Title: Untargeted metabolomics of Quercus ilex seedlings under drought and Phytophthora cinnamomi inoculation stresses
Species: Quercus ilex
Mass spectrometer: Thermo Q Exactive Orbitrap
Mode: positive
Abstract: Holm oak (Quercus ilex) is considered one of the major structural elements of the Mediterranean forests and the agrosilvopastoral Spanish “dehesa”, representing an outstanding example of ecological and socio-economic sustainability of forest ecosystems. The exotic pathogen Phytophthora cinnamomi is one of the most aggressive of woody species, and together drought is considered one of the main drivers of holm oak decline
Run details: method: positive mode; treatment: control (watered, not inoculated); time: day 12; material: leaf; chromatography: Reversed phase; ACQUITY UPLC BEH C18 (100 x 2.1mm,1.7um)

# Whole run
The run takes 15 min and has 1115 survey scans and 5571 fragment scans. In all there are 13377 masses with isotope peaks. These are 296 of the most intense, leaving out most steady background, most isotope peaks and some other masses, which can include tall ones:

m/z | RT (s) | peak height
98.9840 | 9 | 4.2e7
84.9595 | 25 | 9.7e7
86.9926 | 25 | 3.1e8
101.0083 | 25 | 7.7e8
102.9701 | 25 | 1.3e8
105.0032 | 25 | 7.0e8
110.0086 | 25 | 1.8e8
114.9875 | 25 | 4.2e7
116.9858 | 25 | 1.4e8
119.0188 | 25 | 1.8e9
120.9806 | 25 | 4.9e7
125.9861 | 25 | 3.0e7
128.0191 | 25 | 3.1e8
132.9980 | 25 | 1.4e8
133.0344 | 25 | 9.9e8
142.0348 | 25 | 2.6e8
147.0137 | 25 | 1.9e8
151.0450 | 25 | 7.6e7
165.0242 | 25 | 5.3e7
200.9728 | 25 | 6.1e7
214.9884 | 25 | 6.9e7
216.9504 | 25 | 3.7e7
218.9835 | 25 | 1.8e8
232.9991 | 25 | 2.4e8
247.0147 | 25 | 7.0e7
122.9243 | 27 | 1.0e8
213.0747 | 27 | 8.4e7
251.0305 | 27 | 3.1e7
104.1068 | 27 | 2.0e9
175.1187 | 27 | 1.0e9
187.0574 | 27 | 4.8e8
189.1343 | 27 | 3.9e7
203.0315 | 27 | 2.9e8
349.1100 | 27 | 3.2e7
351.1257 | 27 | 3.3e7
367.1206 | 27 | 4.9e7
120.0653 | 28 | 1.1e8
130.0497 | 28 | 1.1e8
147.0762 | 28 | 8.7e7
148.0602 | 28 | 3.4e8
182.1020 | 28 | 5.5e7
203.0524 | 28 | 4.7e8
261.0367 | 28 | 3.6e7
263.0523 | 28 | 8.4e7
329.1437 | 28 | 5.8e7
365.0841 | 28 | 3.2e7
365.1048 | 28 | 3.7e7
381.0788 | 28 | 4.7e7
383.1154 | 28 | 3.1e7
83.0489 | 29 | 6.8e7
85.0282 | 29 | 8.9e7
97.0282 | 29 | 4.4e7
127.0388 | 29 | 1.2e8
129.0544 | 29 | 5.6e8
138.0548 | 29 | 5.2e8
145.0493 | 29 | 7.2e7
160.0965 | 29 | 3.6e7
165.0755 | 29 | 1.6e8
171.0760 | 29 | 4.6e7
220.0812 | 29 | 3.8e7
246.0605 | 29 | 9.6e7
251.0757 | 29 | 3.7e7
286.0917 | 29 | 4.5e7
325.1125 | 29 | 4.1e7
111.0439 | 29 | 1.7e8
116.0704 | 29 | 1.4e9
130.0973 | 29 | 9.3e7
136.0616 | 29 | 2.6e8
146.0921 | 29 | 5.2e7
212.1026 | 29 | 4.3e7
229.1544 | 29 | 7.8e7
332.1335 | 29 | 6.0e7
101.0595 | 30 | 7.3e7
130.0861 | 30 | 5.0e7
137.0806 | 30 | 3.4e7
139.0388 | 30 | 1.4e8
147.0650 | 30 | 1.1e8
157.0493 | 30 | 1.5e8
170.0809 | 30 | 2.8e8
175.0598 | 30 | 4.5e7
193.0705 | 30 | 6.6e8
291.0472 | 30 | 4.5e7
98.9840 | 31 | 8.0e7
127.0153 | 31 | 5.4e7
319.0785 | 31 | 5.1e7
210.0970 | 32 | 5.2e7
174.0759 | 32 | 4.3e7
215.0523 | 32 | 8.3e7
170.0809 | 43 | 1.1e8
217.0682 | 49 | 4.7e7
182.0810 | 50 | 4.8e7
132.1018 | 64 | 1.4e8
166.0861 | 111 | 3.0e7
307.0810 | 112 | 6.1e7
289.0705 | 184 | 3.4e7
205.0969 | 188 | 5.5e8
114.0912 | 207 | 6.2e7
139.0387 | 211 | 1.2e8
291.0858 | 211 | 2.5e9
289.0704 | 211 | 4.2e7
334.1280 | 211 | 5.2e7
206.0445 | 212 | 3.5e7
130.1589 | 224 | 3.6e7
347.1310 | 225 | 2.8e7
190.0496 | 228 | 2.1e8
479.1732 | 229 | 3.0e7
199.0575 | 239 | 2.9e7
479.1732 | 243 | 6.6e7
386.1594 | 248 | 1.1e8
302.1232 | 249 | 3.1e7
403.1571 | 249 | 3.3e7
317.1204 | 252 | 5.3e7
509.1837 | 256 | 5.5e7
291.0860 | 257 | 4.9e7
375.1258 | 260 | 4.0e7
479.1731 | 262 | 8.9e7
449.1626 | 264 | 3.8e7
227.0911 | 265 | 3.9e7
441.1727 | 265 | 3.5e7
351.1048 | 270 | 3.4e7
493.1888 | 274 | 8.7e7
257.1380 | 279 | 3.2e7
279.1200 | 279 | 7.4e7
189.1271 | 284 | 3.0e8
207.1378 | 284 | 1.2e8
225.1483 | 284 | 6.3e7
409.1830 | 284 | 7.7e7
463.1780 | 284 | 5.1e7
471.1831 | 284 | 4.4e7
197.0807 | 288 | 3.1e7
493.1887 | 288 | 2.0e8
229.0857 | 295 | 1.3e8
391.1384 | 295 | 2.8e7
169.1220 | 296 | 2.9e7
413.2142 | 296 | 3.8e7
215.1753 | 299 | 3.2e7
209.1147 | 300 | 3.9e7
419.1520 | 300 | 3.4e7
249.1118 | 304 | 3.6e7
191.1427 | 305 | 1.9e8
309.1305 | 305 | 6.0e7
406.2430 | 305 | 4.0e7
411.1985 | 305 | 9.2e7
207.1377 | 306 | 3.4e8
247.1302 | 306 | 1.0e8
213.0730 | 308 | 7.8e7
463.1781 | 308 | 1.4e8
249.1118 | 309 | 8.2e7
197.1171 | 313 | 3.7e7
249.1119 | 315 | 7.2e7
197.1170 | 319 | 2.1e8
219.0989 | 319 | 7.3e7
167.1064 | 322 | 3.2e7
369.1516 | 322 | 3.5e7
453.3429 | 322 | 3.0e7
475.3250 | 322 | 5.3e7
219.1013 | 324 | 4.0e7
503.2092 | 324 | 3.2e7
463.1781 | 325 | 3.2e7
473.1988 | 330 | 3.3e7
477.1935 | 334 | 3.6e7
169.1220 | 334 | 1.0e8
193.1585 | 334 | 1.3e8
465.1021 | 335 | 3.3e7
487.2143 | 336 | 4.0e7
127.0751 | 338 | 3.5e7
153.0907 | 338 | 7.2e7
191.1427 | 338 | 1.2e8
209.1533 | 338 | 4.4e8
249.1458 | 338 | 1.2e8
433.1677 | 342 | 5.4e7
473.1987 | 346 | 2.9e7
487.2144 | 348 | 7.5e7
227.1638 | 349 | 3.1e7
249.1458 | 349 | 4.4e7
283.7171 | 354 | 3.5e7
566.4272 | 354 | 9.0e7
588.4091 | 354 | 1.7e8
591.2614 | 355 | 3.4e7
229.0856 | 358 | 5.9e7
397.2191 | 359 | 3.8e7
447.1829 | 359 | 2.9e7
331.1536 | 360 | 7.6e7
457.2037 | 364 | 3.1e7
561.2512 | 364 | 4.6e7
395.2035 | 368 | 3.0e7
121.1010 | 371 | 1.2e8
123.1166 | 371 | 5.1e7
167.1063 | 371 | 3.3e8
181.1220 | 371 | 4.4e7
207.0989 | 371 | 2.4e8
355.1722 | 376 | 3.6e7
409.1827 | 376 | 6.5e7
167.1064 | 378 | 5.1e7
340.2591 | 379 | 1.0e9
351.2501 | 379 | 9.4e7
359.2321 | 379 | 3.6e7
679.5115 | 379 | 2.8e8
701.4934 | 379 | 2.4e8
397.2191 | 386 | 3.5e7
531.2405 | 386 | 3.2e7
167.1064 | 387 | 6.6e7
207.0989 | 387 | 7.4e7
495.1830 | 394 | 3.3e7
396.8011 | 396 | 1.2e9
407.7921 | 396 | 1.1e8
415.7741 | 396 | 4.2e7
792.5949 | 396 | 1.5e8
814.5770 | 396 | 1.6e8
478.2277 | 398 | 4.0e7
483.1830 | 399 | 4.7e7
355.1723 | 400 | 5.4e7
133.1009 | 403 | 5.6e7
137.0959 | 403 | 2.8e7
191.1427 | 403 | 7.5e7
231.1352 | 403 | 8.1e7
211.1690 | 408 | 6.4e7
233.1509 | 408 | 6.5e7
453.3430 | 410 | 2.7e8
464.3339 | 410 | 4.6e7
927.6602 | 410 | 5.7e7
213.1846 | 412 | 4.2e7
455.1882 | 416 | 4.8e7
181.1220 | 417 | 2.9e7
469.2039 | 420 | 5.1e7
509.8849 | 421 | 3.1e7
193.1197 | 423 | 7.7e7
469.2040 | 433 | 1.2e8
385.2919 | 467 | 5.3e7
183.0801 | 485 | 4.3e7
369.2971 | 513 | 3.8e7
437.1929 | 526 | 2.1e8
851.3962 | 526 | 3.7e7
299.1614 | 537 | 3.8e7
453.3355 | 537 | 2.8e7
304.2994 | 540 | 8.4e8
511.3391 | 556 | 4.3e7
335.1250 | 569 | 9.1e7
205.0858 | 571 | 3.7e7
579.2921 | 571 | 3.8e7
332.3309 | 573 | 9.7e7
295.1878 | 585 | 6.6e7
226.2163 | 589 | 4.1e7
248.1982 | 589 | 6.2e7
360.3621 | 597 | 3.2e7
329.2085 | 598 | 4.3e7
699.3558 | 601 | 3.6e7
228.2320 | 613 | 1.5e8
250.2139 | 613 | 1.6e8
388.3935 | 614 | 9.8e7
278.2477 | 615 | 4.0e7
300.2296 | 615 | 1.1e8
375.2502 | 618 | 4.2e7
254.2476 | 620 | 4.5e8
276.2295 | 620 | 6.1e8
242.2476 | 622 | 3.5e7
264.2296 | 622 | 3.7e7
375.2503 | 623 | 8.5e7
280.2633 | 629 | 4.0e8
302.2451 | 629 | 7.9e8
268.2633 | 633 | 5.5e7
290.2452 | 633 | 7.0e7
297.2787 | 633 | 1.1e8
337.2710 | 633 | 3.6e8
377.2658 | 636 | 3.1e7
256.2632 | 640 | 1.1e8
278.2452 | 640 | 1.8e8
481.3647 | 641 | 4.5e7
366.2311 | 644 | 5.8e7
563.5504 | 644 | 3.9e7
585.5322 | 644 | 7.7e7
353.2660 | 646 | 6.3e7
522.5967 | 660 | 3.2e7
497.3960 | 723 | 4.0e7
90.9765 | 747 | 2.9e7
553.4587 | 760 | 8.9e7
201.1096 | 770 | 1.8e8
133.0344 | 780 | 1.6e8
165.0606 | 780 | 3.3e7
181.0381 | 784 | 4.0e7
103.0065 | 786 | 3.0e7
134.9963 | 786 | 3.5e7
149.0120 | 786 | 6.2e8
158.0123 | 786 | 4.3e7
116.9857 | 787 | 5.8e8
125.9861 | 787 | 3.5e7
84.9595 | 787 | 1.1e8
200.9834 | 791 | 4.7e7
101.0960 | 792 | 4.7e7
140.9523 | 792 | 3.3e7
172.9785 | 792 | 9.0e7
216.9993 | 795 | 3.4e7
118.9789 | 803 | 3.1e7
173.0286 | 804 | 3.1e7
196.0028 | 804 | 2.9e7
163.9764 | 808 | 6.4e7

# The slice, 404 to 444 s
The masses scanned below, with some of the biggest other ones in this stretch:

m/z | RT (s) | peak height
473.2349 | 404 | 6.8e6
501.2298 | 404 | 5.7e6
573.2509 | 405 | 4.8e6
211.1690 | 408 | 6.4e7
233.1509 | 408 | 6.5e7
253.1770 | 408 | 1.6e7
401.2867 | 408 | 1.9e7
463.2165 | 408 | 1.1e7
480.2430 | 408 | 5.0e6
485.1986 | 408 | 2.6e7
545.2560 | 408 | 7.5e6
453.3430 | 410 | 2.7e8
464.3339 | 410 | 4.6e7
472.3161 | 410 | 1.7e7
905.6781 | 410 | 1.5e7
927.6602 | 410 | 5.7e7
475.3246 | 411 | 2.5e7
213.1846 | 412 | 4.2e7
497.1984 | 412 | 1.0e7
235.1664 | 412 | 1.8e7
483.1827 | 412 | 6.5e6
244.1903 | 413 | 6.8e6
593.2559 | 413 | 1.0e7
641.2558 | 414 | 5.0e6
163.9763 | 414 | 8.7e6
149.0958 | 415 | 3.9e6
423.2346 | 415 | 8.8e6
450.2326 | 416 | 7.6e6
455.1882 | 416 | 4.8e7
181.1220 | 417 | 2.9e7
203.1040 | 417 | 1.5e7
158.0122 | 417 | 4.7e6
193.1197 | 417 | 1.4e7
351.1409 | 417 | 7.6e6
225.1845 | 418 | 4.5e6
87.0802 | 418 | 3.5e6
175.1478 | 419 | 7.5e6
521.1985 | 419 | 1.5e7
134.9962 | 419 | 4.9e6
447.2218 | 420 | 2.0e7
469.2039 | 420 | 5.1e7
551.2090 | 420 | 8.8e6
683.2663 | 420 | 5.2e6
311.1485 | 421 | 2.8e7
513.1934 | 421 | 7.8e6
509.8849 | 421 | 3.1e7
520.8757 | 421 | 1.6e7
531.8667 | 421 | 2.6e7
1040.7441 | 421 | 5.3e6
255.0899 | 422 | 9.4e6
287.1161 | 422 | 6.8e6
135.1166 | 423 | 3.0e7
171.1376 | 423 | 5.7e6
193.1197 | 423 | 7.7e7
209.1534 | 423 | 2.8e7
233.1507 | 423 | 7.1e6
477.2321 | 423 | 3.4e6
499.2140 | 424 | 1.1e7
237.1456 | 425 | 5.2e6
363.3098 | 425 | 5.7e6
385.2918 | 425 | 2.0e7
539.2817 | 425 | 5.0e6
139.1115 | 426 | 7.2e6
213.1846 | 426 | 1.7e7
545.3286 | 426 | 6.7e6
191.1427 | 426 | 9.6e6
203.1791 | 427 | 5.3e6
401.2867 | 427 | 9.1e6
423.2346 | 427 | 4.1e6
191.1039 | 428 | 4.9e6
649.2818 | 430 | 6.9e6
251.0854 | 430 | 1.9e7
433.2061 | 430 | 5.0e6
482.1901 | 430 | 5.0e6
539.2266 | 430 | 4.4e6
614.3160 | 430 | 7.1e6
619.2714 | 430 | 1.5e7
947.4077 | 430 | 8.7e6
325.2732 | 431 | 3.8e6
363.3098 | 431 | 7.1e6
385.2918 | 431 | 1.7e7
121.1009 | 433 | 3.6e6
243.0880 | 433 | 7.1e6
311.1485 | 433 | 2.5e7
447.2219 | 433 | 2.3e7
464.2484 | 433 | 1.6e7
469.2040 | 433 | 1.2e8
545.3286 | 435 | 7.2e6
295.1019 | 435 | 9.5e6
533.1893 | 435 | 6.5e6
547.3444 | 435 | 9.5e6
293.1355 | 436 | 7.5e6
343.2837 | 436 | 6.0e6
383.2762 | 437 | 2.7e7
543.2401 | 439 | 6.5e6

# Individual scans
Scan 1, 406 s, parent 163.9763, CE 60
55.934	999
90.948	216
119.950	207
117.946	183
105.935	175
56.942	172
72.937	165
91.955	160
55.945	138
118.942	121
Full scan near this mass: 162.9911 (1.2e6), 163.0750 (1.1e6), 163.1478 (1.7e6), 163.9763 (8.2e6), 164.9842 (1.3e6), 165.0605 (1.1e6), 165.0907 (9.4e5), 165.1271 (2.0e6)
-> Reads as inorganic or metal-containing ion.

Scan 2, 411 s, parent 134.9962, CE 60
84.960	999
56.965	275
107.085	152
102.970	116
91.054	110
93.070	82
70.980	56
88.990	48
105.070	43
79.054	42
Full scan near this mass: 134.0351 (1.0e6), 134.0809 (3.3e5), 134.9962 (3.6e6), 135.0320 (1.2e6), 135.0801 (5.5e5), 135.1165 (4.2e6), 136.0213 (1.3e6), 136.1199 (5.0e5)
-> Probably not a sample metabolite as such: calcium adduct ion, CaC2H7O4+. The spectrum may be mixed.

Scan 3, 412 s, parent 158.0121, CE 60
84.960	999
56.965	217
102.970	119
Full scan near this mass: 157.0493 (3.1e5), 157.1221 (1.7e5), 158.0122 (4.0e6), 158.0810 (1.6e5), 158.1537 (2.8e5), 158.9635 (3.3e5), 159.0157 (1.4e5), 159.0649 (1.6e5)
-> Reads as inorganic or metal-containing ion.

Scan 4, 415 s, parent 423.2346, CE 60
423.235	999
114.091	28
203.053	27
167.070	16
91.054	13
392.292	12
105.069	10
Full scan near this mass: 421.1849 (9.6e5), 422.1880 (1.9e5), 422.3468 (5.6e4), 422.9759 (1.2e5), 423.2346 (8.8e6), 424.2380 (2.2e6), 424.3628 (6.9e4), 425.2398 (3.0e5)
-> Ion formula probably C21H36NaO7+. A better scan would help confirm this.
Possible structures for C21H36O7 [M+Na]+ (probability): CC(C)=C1CCC2(C)C(O)CCC(C)(OC3OC(CO)C(O)C(O)C3O)C2C1 0.10 | Atractyloside C, C=C1CC(O)CC2(C)CCC(C(C)(C)OC3OC(CO)C(O)C(O)C3O)CC12 0.03 | C=C1CCC(O)C2(C)CCC(C(C)(C)OC3OC(CO)C(O)C(O)C3O)CC12 0.03 | not listed 0.84

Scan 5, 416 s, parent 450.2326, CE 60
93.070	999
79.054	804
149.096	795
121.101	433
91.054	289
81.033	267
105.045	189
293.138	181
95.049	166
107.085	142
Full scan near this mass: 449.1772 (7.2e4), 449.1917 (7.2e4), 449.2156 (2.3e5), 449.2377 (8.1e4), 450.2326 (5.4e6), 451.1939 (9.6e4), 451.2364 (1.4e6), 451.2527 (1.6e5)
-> Likely formula C20H32O10 ([M+NH4]+, ion C20H36NO10+).
Possible structures for C20H32O10 [M+NH4]+ (probability): C=CC(C)(O)CCC=C(C)C(=O)OCC1OC(OC(C)(C)C(=O)O)C(O)C(O)C1O 0.11 | not listed 0.89

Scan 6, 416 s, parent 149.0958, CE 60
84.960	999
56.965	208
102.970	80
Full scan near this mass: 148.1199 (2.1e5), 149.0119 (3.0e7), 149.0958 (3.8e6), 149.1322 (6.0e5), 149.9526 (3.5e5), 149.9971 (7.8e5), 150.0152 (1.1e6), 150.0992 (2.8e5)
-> Ion formula probably C10H13O+. Possibly formed in the source. Some main peaks are unassigned, so the spectrum may be mixed. The spectrum may be mixed.

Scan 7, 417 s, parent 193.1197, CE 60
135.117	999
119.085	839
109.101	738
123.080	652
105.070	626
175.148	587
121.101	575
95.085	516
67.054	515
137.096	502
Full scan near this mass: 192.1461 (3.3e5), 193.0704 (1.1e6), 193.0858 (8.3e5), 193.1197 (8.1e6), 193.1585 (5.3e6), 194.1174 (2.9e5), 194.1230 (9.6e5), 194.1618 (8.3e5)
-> Fragment formulas: 135.117 C10H15+, 123.080 C8H11O+, 119.085 C9H11+, 109.101 C8H13+. Ion formula C12H17O2+; adduct and structure open.

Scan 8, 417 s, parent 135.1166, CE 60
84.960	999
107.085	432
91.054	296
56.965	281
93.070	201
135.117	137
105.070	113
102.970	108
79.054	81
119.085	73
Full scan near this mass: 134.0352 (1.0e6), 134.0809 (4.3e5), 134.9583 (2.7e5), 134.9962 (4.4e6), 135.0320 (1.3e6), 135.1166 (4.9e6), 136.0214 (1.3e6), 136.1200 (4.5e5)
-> Losses from the precursor: C2H4 to 107.085. Ion formula C10H15+; adduct and structure open. Possibly formed in the source. Some main peaks are unassigned, so the spectrum may be mixed. The spectrum may be mixed.

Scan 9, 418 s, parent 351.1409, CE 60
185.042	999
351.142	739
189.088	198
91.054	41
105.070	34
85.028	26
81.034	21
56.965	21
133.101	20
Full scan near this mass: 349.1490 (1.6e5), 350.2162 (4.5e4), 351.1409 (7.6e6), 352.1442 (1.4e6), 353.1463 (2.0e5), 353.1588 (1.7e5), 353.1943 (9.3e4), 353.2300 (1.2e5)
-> Ion formula C16H24NaO7+; adduct and structure open. Possibly formed in the source.

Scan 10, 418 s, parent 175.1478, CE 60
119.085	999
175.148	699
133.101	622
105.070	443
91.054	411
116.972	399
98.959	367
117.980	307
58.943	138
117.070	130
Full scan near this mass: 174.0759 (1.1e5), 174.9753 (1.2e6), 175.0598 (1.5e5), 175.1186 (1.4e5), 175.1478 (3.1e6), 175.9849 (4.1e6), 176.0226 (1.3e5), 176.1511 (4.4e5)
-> Fragments: 133.101 C10H13+, 119.085 C9H11+, 105.070 C8H9+. Ion formula C13H19+; adduct and structure open. Possibly formed in the source.

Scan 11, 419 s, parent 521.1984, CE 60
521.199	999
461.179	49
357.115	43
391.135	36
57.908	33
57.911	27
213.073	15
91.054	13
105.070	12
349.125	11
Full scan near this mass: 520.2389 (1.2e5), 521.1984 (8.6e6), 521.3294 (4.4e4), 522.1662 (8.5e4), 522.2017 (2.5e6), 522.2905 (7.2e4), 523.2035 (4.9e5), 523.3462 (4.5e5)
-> Likely formula C24H34O11 ([M+Na]+, ion C24H34NaO11+).

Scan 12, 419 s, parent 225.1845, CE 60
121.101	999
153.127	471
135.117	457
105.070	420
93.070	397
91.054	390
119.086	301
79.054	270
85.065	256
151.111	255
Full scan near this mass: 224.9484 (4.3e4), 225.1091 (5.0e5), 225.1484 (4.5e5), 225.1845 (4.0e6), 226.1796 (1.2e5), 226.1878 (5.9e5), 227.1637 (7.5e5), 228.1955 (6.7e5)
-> Likely formula C14H24O2 ([M+H]+, ion C14H25O2+).

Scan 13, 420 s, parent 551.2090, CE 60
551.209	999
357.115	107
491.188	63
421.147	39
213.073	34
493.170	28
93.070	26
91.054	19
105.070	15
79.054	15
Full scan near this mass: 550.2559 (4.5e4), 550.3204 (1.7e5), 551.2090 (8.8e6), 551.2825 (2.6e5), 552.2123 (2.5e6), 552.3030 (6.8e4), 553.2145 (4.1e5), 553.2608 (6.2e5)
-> Likely formula C25H36O12 ([M+Na]+, ion C25H36NaO12+).

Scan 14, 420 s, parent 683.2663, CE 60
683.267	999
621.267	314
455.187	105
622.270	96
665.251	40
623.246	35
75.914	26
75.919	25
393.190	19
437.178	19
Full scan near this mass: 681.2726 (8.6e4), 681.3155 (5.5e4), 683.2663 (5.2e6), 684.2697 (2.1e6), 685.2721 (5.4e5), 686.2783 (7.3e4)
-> Losses from the precursor: C2H4O2 to 623.246. Assigned product ions: 623.246 C32H40NaO11+, 621.267 C33H42NaO10+, 455.187 C20H32NaO10+, 393.190 C21H29O7+. Likely formula C34H44O13 ([M+Na]+, ion C34H44NaO13+).

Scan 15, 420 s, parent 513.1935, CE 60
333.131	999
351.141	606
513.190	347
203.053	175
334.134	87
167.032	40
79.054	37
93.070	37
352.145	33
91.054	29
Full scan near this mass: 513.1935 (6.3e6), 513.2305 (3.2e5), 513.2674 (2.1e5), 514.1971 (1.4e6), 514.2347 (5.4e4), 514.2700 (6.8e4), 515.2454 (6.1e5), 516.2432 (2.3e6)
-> Likely formula C22H34O12 ([M+Na]+, ion C22H34NaO12+).
Possible structures for C22H34O12 [M+Na]+ (probability): C=C(C)C1CC=C(C(=O)OCC2OC(OC3(CO)OC(CO)C(O)C3O)C(O)C(O)C2O)CC1 (in silico) 0.13 | CC(C)(OC1OC(CO)C(O)C(O)C1O)c1ccc(COC2OC(CO)C(O)C(O)C2O)cc1 (in silico) 0.03 | not listed 0.84

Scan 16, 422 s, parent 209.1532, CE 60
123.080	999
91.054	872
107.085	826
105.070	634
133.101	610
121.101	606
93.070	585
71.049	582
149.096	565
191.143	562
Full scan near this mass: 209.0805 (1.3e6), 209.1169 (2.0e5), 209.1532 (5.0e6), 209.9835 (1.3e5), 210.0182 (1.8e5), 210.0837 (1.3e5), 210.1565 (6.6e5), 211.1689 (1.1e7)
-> Ion formula C13H21O2+; adduct and structure open.

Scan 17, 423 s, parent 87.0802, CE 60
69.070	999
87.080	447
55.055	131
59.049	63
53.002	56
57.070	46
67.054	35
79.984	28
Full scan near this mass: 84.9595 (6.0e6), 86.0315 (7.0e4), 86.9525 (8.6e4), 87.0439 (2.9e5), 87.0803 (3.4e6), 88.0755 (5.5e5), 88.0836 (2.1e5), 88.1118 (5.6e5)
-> Likely formula C5H10O ([M+H]+, ion C5H11O+).
Possible structures for C5H10O [M+H]+ (probability): Cyclopentanol, OC1CCCC1 0.25 | 2-Methyltetrahydrofuran, CC1CCCO1 0.05 | Isoprenol, C=C(C)CCO 0.04 | Tetrahydropyran, C1CCOCC1 0.03 | not listed 0.63

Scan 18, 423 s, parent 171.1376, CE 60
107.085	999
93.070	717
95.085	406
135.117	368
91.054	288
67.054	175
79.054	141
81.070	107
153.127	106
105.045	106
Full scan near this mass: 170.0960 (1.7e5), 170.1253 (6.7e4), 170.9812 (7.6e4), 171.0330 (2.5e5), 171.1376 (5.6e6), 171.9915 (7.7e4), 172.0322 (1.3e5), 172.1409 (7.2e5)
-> Fragment formulas: 107.085 C8H11+, 95.085 C7H11+, 93.070 C7H9+. Ion formula C10H19O2+; adduct and structure open.

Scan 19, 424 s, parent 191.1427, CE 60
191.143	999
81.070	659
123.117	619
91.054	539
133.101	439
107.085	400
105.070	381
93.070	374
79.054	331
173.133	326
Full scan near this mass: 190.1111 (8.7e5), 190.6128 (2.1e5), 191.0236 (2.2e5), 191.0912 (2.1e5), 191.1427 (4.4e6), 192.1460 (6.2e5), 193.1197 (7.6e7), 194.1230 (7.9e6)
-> Ion formula C13H19O+; adduct and structure open.

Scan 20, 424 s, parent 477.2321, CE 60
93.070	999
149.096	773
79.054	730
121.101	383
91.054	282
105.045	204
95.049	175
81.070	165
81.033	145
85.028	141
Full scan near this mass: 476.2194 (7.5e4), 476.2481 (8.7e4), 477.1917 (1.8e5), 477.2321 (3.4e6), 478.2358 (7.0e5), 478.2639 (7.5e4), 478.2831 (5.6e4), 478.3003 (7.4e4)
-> Ion formula C22H37O11+; adduct and structure open.

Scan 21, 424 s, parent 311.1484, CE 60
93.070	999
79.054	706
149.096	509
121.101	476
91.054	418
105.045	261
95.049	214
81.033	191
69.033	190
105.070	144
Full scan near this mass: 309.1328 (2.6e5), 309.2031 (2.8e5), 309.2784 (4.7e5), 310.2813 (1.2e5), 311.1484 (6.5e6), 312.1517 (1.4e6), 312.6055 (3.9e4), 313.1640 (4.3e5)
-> Fragment formulas: 149.096 C10H13O+, 121.101 C9H13+, 95.049 C6H7O+, 93.070 C7H9+, 91.054 C7H7+, 79.054 C6H7+. Ion formula C16H23O6+; adduct and structure open.

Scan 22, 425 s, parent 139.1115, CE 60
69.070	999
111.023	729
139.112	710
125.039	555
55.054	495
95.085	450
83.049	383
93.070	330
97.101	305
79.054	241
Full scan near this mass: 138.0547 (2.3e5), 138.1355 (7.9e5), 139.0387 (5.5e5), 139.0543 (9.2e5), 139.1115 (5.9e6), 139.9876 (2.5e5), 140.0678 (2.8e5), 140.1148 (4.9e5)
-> Ion formula C9H15O+; adduct and structure open.

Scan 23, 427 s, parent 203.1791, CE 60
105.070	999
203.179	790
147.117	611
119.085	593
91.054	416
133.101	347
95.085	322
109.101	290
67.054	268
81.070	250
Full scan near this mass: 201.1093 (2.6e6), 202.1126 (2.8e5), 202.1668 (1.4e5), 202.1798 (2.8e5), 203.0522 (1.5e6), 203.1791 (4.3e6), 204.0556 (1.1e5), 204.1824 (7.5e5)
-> Ion formula C15H23+; adduct and structure open.

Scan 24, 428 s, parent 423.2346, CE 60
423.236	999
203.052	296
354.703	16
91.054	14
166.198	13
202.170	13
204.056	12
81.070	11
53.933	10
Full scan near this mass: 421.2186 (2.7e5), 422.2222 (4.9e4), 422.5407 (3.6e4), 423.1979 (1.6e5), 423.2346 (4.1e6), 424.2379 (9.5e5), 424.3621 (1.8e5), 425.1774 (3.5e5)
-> Likely formula C21H36O7 ([M+Na]+, ion C21H36NaO7+).

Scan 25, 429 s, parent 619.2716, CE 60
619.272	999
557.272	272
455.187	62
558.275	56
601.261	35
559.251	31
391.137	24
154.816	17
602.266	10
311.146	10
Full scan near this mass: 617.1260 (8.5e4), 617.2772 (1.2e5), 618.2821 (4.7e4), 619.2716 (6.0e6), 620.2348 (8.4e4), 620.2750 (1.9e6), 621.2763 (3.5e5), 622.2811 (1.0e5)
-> Likely formula C30H44O12 ([M+Na]+, ion C30H44NaO12+).

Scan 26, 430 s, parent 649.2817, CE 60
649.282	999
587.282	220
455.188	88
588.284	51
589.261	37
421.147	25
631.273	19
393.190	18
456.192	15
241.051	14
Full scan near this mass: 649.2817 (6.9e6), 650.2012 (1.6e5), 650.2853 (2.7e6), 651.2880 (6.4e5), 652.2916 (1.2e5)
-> Likely formula C31H46O13 ([M+Na]+, ion C31H46NaO13+).

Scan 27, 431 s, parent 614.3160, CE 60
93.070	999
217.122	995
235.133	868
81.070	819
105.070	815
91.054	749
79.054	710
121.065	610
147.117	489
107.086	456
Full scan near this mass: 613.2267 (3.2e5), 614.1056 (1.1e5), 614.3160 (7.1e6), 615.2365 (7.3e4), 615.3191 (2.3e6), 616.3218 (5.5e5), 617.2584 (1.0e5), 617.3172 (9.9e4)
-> Appears at about the same time as scan 25, and together they fit one molecule, C30H44O12, as [M+Na]+ there and [M+NH4]+ here. So this ion is probably C30H48NO12+.

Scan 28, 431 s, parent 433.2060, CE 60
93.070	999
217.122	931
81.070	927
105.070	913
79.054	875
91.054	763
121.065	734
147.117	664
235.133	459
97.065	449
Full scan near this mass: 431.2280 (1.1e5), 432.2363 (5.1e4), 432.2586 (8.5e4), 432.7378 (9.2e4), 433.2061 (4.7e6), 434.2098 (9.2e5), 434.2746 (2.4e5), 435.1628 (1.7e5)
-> Likely formula C20H32O10 ([M+H]+, ion C20H33O10+).

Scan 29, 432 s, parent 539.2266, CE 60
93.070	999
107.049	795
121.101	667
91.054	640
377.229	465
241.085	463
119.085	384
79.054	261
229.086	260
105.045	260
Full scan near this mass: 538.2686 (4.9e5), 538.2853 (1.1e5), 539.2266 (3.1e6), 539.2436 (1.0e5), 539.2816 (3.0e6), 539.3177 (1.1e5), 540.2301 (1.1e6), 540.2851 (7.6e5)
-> Small ions: 121.101 C9H13+, 119.085 C9H11+, 107.049 C7H7O+, 93.070 C7H9+, 91.054 C7H7+. Commonly read as 91.054 (benzyl or tropylium), though other structures fit. The spectrum may be mixed.

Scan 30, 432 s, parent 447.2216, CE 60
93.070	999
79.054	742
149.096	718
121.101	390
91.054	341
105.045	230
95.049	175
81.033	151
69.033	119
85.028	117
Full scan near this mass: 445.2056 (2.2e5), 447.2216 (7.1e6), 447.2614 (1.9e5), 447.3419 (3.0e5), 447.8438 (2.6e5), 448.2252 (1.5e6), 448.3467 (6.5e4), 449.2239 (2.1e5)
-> Likely formula C21H34O10 ([M+H]+, ion C21H35O10+). Likely class: Saccharolipids.

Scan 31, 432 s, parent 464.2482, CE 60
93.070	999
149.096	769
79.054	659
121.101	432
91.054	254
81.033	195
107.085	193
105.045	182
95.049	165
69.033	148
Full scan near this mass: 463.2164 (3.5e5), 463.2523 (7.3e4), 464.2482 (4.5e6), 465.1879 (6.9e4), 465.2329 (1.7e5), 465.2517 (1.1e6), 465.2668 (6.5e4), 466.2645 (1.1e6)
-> Appears at about the same time as scan 30, and the two masses fit one molecule, C21H34O10, as [M+H]+ there and [M+NH4]+ here. The ion is then C21H38NO10+.

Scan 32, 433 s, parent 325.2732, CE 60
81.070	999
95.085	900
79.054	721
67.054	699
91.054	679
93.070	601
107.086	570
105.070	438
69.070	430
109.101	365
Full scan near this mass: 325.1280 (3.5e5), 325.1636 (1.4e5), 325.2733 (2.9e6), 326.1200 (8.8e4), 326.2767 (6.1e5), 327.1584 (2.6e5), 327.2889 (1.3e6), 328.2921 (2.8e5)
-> Ion formula C20H37O3+; adduct and structure open.

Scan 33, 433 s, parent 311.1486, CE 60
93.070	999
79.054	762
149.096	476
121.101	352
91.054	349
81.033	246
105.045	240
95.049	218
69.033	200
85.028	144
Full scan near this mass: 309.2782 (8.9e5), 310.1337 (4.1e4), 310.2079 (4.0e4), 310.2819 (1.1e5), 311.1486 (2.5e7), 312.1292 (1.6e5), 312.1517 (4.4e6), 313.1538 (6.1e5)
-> Ion formula C16H23O6+; adduct and structure open.

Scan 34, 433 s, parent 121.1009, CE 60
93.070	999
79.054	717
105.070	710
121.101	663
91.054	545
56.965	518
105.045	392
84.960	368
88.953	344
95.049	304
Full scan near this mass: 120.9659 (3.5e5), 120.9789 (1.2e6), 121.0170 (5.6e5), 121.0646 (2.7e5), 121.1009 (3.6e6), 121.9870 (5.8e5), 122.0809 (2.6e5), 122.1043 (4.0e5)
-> Assigned ions: 105.070 C8H9+, 93.070 C7H9+, 79.054 C6H7+. Ion formula C9H13+; adduct and structure open.
Possible structures for C9H14O [M+H-H2O]+ (probability): 2-methylocta-3,5,7-trien-2-ol, C=CC=CC=CC(C)(C)O 0.03 | nona-3,5,7-trien-2-ol, CC=CC=CC=CC(C)O 0.03 | 2,6-dimethylhept-5-en-3-yn-2-ol, CC(C)=CC#CC(C)(C)O 0.03 | not listed 0.91

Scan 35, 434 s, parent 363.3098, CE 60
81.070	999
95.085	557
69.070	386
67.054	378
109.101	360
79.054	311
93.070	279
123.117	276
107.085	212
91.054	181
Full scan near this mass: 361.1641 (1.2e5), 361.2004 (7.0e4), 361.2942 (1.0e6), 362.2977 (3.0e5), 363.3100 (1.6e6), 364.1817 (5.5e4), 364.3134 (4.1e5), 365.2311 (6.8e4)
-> Fragment formulas: 95.085 C7H11+, 81.070 C6H9+, 69.070 C5H9+, 67.054 C5H7+. Likely formula C20H42O5 ([M+H]+, ion C20H43O5+).

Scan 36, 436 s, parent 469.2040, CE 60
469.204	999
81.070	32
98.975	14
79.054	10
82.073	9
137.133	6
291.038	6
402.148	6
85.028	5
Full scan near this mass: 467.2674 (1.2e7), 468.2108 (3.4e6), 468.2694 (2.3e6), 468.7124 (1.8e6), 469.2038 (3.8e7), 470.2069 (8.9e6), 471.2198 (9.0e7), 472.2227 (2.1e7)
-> Comes out with scan 30, and together they fit one molecule, C21H34O10, as [M+H]+ there and [M+Na]+ here. The ion is then C21H34NaO10+.

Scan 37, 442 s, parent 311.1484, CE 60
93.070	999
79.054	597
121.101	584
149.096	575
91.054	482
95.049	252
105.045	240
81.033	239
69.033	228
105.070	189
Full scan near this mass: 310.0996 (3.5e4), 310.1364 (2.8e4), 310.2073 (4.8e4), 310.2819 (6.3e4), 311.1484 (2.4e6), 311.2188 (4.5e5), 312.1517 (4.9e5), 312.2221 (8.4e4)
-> Ion formula C16H23O6+; adduct and structure open.

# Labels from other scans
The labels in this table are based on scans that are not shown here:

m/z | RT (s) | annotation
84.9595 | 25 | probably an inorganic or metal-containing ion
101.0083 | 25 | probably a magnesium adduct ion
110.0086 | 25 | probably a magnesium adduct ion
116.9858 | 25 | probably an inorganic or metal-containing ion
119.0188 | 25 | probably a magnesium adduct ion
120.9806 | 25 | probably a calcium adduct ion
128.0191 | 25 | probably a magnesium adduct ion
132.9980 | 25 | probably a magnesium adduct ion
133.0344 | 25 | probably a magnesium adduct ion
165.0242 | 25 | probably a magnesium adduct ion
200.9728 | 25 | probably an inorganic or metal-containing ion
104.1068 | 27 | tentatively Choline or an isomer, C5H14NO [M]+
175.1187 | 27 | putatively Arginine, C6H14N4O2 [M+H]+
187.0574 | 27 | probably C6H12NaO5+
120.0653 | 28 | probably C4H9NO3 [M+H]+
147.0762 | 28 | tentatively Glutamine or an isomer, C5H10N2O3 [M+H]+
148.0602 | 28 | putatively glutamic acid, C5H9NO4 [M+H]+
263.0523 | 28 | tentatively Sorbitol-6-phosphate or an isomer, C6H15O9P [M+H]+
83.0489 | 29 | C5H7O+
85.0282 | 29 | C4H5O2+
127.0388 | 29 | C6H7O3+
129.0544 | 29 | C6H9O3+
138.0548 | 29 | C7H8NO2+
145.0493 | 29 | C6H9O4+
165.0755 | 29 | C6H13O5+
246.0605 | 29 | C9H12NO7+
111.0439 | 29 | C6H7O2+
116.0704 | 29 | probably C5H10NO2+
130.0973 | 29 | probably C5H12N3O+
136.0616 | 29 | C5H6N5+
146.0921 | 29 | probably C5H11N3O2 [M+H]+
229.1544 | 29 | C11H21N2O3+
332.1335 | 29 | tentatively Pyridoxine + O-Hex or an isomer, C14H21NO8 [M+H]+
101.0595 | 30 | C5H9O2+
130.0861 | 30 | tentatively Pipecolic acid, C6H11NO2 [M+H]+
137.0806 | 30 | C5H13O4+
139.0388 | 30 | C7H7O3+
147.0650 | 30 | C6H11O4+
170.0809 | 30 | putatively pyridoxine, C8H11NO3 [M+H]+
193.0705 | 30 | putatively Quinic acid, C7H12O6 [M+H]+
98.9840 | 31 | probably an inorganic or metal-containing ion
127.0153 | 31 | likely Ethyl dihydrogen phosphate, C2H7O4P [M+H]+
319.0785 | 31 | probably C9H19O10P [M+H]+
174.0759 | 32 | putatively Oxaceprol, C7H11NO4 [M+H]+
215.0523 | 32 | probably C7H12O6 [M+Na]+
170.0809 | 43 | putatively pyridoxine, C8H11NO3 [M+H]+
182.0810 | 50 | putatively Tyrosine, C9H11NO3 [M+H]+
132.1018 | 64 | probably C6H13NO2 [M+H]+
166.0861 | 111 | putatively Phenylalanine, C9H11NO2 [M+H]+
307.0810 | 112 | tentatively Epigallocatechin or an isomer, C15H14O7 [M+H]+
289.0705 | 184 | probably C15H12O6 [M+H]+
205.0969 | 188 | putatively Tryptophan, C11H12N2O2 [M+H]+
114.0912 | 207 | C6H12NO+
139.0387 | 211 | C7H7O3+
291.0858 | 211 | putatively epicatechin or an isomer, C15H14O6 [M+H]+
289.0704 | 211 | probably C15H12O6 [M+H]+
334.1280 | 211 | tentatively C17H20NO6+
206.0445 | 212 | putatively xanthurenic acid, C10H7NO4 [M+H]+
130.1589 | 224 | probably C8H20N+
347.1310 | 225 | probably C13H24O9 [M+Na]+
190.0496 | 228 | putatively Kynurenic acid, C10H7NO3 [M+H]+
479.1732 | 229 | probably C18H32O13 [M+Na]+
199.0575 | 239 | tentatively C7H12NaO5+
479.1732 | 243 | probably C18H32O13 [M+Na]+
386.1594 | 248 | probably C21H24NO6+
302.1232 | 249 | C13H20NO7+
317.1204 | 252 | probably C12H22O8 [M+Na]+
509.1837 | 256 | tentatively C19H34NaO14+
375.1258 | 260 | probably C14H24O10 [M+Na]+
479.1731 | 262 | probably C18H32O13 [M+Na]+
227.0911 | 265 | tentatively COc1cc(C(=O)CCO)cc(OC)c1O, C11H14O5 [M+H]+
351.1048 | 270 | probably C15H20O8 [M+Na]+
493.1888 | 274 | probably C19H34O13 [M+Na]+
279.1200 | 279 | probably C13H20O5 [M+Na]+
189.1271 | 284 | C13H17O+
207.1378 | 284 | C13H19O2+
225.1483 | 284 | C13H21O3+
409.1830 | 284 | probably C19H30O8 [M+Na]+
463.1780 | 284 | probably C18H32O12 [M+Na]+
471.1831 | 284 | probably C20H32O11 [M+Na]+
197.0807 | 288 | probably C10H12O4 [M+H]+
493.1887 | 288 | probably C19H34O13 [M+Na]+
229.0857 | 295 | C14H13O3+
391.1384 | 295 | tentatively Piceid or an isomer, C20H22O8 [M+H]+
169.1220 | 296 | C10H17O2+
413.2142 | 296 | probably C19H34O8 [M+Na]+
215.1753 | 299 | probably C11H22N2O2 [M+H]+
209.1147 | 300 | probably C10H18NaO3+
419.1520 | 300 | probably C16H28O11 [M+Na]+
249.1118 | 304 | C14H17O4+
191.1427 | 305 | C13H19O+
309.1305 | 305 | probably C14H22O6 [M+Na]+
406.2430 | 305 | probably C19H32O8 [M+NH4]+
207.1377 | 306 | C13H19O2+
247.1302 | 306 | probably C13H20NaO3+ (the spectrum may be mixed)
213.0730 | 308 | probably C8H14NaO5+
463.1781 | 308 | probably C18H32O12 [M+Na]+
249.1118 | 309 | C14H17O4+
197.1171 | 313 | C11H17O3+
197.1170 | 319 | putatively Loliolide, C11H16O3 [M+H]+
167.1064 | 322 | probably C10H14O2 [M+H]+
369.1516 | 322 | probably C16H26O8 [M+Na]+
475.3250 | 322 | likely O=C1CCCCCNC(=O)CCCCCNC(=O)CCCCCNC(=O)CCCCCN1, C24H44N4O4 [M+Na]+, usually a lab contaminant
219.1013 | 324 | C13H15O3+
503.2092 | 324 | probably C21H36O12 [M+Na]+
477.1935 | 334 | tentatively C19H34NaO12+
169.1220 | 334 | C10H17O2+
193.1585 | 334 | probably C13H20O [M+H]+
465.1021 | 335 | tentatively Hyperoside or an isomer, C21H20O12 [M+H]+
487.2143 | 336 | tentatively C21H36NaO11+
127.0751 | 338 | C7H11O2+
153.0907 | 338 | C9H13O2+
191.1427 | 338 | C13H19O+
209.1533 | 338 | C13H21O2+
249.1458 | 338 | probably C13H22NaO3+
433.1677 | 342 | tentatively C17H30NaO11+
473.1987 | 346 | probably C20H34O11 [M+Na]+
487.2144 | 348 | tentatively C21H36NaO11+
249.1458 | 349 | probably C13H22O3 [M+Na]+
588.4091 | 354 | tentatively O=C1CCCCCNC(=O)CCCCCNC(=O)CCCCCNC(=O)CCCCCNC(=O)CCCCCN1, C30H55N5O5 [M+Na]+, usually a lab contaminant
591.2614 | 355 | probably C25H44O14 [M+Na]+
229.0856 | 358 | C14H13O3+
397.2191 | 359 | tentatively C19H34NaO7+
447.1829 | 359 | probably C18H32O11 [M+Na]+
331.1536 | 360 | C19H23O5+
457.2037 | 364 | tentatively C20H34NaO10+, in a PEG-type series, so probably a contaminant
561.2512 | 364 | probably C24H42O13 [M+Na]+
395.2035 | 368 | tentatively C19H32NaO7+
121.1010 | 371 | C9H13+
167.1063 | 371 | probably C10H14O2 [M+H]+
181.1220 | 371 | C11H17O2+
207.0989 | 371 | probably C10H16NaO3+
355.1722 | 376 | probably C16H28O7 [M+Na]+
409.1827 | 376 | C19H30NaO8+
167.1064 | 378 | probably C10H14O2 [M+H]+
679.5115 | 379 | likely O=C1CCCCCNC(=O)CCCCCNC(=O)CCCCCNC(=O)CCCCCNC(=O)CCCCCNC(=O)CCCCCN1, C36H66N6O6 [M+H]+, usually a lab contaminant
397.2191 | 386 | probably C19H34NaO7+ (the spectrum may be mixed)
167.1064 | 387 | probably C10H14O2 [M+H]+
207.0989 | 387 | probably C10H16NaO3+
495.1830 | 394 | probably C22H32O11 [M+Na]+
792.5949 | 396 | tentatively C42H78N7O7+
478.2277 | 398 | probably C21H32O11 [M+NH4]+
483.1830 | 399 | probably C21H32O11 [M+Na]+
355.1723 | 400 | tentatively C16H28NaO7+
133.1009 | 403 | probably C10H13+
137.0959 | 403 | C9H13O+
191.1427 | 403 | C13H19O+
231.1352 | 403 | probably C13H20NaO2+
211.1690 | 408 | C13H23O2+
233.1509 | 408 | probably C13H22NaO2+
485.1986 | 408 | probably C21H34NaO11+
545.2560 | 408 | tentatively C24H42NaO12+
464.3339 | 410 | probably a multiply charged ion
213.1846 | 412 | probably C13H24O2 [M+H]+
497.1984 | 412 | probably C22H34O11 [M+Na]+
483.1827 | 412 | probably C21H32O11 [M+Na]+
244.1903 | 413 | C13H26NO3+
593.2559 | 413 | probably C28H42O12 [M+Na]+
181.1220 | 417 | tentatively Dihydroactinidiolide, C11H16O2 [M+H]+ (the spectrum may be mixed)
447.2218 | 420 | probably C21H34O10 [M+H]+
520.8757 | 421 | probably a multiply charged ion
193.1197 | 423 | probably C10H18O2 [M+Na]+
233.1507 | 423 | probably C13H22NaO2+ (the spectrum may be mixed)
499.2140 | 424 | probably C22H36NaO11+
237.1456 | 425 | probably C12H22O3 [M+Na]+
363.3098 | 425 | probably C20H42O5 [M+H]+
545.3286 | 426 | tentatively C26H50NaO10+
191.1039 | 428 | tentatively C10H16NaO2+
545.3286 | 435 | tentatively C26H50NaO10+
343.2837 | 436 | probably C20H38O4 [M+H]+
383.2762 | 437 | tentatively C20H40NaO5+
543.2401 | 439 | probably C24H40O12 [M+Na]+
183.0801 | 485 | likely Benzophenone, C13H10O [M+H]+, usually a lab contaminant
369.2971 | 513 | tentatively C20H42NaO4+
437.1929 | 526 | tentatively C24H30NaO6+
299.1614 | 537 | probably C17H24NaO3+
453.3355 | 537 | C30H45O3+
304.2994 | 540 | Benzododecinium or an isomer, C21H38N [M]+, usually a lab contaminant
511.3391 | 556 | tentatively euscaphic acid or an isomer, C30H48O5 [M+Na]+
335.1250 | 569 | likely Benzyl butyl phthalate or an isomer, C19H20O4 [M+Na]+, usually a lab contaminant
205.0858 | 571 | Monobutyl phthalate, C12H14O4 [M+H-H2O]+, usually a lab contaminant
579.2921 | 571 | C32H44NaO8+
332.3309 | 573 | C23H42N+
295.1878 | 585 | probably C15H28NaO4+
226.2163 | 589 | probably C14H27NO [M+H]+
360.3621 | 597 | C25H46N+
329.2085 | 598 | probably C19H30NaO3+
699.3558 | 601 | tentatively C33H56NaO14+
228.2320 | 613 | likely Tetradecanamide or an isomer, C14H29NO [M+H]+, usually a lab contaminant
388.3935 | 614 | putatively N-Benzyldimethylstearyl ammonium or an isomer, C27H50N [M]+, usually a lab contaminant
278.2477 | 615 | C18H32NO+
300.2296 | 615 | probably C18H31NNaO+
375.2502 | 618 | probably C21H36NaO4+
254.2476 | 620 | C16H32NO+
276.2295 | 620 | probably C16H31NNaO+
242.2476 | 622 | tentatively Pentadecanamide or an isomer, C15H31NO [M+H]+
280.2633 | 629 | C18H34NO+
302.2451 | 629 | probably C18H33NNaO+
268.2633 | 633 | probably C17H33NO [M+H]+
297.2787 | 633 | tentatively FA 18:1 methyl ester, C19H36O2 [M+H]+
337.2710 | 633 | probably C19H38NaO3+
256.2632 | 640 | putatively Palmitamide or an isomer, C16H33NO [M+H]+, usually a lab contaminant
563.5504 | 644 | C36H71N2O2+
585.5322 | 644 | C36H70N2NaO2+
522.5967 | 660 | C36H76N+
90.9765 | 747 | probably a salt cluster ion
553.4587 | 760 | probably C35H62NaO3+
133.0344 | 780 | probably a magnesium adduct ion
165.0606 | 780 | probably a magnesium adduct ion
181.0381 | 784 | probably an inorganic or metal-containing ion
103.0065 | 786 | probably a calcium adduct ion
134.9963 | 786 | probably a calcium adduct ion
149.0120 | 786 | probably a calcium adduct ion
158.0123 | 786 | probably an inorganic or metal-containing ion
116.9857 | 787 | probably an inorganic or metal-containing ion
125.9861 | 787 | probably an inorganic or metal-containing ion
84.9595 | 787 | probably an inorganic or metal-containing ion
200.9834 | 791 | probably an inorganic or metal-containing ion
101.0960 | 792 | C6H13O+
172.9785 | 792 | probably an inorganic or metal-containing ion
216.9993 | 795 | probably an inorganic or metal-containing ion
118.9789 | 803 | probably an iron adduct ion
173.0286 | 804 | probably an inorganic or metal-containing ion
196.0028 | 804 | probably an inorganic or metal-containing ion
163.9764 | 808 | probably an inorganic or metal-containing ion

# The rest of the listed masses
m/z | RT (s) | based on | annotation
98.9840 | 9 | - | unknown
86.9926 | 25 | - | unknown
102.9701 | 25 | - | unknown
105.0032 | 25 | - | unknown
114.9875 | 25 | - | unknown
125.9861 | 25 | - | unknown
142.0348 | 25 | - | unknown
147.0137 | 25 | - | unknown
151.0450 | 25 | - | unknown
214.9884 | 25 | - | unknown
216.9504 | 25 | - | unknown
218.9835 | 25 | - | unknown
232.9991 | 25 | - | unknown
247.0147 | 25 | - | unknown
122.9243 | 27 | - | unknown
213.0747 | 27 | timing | probably [M+K]+ of the molecule that gives 175.1187 (putatively Arginine)
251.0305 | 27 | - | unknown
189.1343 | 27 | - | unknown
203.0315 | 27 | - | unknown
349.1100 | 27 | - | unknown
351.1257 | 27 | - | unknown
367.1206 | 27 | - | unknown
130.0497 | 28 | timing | probably [M+H-H2O]+ of the molecule that gives 148.0602 (putatively glutamic acid)
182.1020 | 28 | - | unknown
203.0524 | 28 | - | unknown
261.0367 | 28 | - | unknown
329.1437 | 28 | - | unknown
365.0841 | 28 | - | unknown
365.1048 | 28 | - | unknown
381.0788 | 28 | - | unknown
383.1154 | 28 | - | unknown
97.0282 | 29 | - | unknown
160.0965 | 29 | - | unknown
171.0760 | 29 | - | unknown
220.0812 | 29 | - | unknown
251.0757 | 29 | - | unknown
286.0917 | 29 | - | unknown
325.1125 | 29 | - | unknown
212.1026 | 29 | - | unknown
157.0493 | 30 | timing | probably [M+H-2H2O]+ of the molecule that gives 193.0705 (putatively Quinic acid)
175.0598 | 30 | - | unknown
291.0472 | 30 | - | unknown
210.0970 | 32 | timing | probably [M+NH4]+ of the molecule that gives 193.0705 (putatively Quinic acid)
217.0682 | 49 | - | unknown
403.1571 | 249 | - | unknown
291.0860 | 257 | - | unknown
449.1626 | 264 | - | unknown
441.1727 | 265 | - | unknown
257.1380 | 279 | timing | probably [M+H]+ of the molecule that gives 279.1200 (C13H20O5)
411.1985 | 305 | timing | probably [M+Na]+ of the molecule that gives 406.2430 (C19H32O8)
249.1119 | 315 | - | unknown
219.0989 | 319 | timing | probably [M+Na]+ of the molecule that gives 197.1170 (putatively Loliolide)
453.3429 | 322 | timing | probably [M+H]+ of the molecule that gives 475.3250 (likely O=C1CCCCCNC(=O)CCCCCNC(=O)CCCCCNC(=O)CCCCCN1), usually a lab contaminant
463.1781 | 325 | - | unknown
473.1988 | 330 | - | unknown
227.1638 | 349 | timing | probably [M+H]+ of the molecule that gives 249.1458 (C13H22O3)
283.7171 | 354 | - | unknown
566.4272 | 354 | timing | probably [M+H]+ of the molecule that gives 588.4091 (C30H55N5O5), usually a lab contaminant
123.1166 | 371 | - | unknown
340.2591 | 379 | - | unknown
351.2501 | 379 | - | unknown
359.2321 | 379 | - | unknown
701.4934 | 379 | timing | probably [M+Na]+ of the molecule that gives 679.5115 (C36H66N6O6), usually a lab contaminant
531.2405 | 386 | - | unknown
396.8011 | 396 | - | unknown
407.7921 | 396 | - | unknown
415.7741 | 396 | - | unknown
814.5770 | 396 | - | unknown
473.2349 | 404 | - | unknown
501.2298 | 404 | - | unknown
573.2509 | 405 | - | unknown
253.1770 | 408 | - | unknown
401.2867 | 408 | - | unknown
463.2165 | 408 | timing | probably [M+H]+ of the molecule that gives 485.1986 (C21H34O11)
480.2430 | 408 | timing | probably [M+NH4]+ of the molecule that gives 485.1986 (C21H34O11)
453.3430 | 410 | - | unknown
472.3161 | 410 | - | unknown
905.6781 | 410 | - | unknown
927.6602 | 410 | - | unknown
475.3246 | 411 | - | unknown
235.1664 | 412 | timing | probably [M+Na]+ of the molecule that gives 213.1846 (C13H24O2)
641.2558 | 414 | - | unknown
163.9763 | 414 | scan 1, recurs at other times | probably an inorganic or metal-containing ion (perhaps background, or a peak's tail)
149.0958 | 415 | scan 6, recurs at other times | tentatively C10H13O+ (the spectrum may be mixed) (perhaps background, or a peak's tail)
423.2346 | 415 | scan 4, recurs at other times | tentatively C21H36NaO7+ (perhaps background, or a peak's tail)
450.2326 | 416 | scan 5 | probably C20H32O10 [M+NH4]+
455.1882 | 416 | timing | probably [M+Na]+ of the molecule that gives 450.2326 (C20H32O10)
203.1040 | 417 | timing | probably [M+Na]+ of the molecule that gives 181.1220 (tentatively Dihydroactinidiolide)
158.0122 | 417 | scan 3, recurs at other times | probably an inorganic or metal-containing ion (perhaps background, or a peak's tail)
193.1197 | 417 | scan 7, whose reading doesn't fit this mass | unknown
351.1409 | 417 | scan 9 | C16H24NaO7+
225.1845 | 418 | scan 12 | probably C14H24O2 [M+H]+
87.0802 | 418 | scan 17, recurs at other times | probably C5H10O [M+H]+ (perhaps background, or a peak's tail)
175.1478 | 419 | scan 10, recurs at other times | C13H19+ (perhaps background, or a peak's tail)
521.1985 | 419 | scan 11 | probably C24H34O11 [M+Na]+
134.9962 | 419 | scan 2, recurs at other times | probably a calcium adduct ion (perhaps background, or a peak's tail)
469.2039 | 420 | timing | probably [M+Na]+ of the molecule that gives 447.2218 (C21H34O10)
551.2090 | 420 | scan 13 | probably C25H36O12 [M+Na]+
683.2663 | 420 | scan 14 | probably C34H44O13 [M+Na]+
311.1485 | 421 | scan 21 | C16H23O6+
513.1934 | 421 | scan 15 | probably C22H34O12 [M+Na]+
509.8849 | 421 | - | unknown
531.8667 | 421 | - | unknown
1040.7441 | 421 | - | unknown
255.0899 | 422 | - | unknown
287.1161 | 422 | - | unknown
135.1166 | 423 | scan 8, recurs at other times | probably C10H15+ (the spectrum may be mixed) (perhaps background, or a peak's tail)
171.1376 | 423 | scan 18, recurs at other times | C10H19O2+ (perhaps background, or a peak's tail)
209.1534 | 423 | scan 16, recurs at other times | C13H21O2+ (perhaps background, or a peak's tail)
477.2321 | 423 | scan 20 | C22H37O11+
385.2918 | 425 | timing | probably [M+Na]+ of the molecule that gives 363.3098 (C20H42O5)
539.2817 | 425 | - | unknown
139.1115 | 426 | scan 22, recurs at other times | C9H15O+ (perhaps background, or a peak's tail)
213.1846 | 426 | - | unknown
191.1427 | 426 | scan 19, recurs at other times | C13H19O+ (perhaps background, or a peak's tail)
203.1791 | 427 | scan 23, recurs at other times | C15H23+ (perhaps background, or a peak's tail)
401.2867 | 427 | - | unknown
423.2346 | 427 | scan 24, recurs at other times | probably C21H36O7 [M+Na]+ (perhaps background, or a peak's tail)
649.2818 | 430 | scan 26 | probably C31H46O13 [M+Na]+
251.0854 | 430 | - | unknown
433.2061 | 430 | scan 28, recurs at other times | probably C20H32O10 [M+H]+ (perhaps background, or a peak's tail)
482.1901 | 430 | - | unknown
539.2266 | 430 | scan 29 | unknown
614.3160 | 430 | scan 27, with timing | probably [M+NH4]+ of the molecule that gives 619.2714 (C30H44O12)
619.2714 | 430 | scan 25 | probably C30H44O12 [M+Na]+
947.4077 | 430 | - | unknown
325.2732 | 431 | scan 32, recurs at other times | C20H37O3+ (perhaps background, or a peak's tail)
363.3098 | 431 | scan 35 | probably C20H42O5 [M+H]+
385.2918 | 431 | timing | probably [M+Na]+ of the molecule that gives 363.3098 (C20H42O5)
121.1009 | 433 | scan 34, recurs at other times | C9H13+ (perhaps background, or a peak's tail)
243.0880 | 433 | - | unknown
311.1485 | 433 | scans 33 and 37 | C16H23O6+
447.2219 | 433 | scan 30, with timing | probably [M+H]+ of the molecule that gives 469.2040 (C21H34O10)
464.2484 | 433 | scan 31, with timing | probably [M+NH4]+ of the molecule that gives 469.2040 (C21H34O10)
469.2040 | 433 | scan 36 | probably C21H34O10 [M+Na]+
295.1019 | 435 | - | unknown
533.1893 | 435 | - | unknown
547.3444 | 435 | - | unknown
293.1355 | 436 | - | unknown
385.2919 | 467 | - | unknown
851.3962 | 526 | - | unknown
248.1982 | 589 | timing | probably [M+Na]+ of the molecule that gives 226.2163 (C14H27NO)
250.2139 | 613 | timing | probably [M+Na]+ of the molecule that gives 228.2320 (likely Tetradecanamide or an isomer), usually a lab contaminant
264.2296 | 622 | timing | probably [M+Na]+ of the molecule that gives 242.2476 (tentatively Pentadecanamide or an isomer)
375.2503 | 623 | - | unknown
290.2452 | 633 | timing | probably [M+Na]+ of the molecule that gives 268.2633 (C17H33NO)
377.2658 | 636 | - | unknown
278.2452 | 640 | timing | probably [M+Na]+ of the molecule that gives 256.2632 (putatively Palmitamide or an isomer), usually a lab contaminant
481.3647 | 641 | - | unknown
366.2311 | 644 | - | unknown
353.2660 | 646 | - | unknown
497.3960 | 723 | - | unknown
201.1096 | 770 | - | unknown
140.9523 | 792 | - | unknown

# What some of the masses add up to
- At 27 s, 2 masses probably come from one molecule, putatively Arginine (C6H14N4O2): 175.1187 [M+H]+ and 213.0747 [M+K]+.
- At 28 s, 2 masses probably come from one molecule, putatively glutamic acid (C5H9NO4): 148.0602 [M+H]+ and 130.0497 [M+H-H2O]+.
- At 30 s, 3 masses probably come from one molecule, putatively Quinic acid (C7H12O6): 193.0705 [M+H]+, 210.0970 [M+NH4]+ and 157.0493 [M+H-2H2O]+.
- At 279 s, 2 masses probably come from one molecule, C13H20O5: 279.1200 [M+Na]+ and 257.1380 [M+H]+.
- At 305 s, 2 masses probably come from one molecule, C19H32O8: 406.2430 [M+NH4]+ and 411.1985 [M+Na]+.
- At 319 s, 2 masses probably come from one molecule, putatively Loliolide (C11H16O3): 197.1170 [M+H]+ and 219.0989 [M+Na]+.
- At 322 s, 2 masses probably come from one molecule, likely O=C1CCCCCNC(=O)CCCCCNC(=O)CCCCCNC(=O)CCCCCN1 (C24H44N4O4), usually a lab contaminant: 475.3250 [M+Na]+ and 453.3429 [M+H]+.
- At 349 s, 2 masses probably come from one molecule, C13H22O3: 249.1458 [M+Na]+ and 227.1638 [M+H]+.
- At 354 s, 2 masses probably come from one molecule, tentatively O=C1CCCCCNC(=O)CCCCCNC(=O)CCCCCNC(=O)CCCCCNC(=O)CCCCCN1 (C30H55N5O5), usually a lab contaminant: 588.4091 [M+Na]+ and 566.4272 [M+H]+.
- At 379 s, 2 masses probably come from one molecule, likely O=C1CCCCCNC(=O)CCCCCNC(=O)CCCCCNC(=O)CCCCCNC(=O)CCCCCNC(=O)CCCCCN1 (C36H66N6O6), usually a lab contaminant: 679.5115 [M+H]+ and 701.4934 [M+Na]+.
- At 408 s, 3 masses probably come from one molecule, C21H34O11: 485.1986 [M+Na]+, 463.2165 [M+H]+ and 480.2430 [M+NH4]+.
- At 412 s, 2 masses probably come from one molecule, C13H24O2: 213.1846 [M+H]+ and 235.1664 [M+Na]+.
- At 416 s, 2 masses probably come from one molecule, C20H32O10: 450.2326 [M+NH4]+ and 455.1882 [M+Na]+.
- At 417 s, 2 masses probably come from one molecule, tentatively Dihydroactinidiolide (C11H16O2): 181.1220 [M+H]+ and 203.1040 [M+Na]+.
- At 420 s, 2 masses probably come from one molecule, C21H34O10: 447.2218 [M+H]+ and 469.2039 [M+Na]+.
- At 425 s, 2 masses probably come from one molecule, C20H42O5: 363.3098 [M+H]+ and 385.2918 [M+Na]+.
- At 430 s, 2 masses probably come from one molecule, C30H44O12: 619.2714 [M+Na]+ and 614.3160 [M+NH4]+.
- At 431 s, 2 masses probably come from one molecule, C20H42O5: 363.3098 [M+H]+ and 385.2918 [M+Na]+.
- At 433 s, 3 masses probably come from one molecule, C21H34O10: 469.2040 [M+Na]+, 447.2219 [M+H]+ and 464.2484 [M+NH4]+.
- At 589 s, 2 masses probably come from one molecule, C14H27NO: 226.2163 [M+H]+ and 248.1982 [M+Na]+.
- At 613 s, 2 masses probably come from one molecule, likely Tetradecanamide or an isomer (C14H29NO), usually a lab contaminant: 228.2320 [M+H]+ and 250.2139 [M+Na]+.
- At 622 s, 2 masses probably come from one molecule, tentatively Pentadecanamide or an isomer (C15H31NO): 242.2476 [M+H]+ and 264.2296 [M+Na]+.
- At 633 s, 2 masses probably come from one molecule, C17H33NO: 268.2633 [M+H]+ and 290.2452 [M+Na]+.
- At 640 s, 2 masses probably come from one molecule, putatively Palmitamide or an isomer (C16H33NO), usually a lab contaminant: 256.2632 [M+H]+ and 278.2452 [M+Na]+.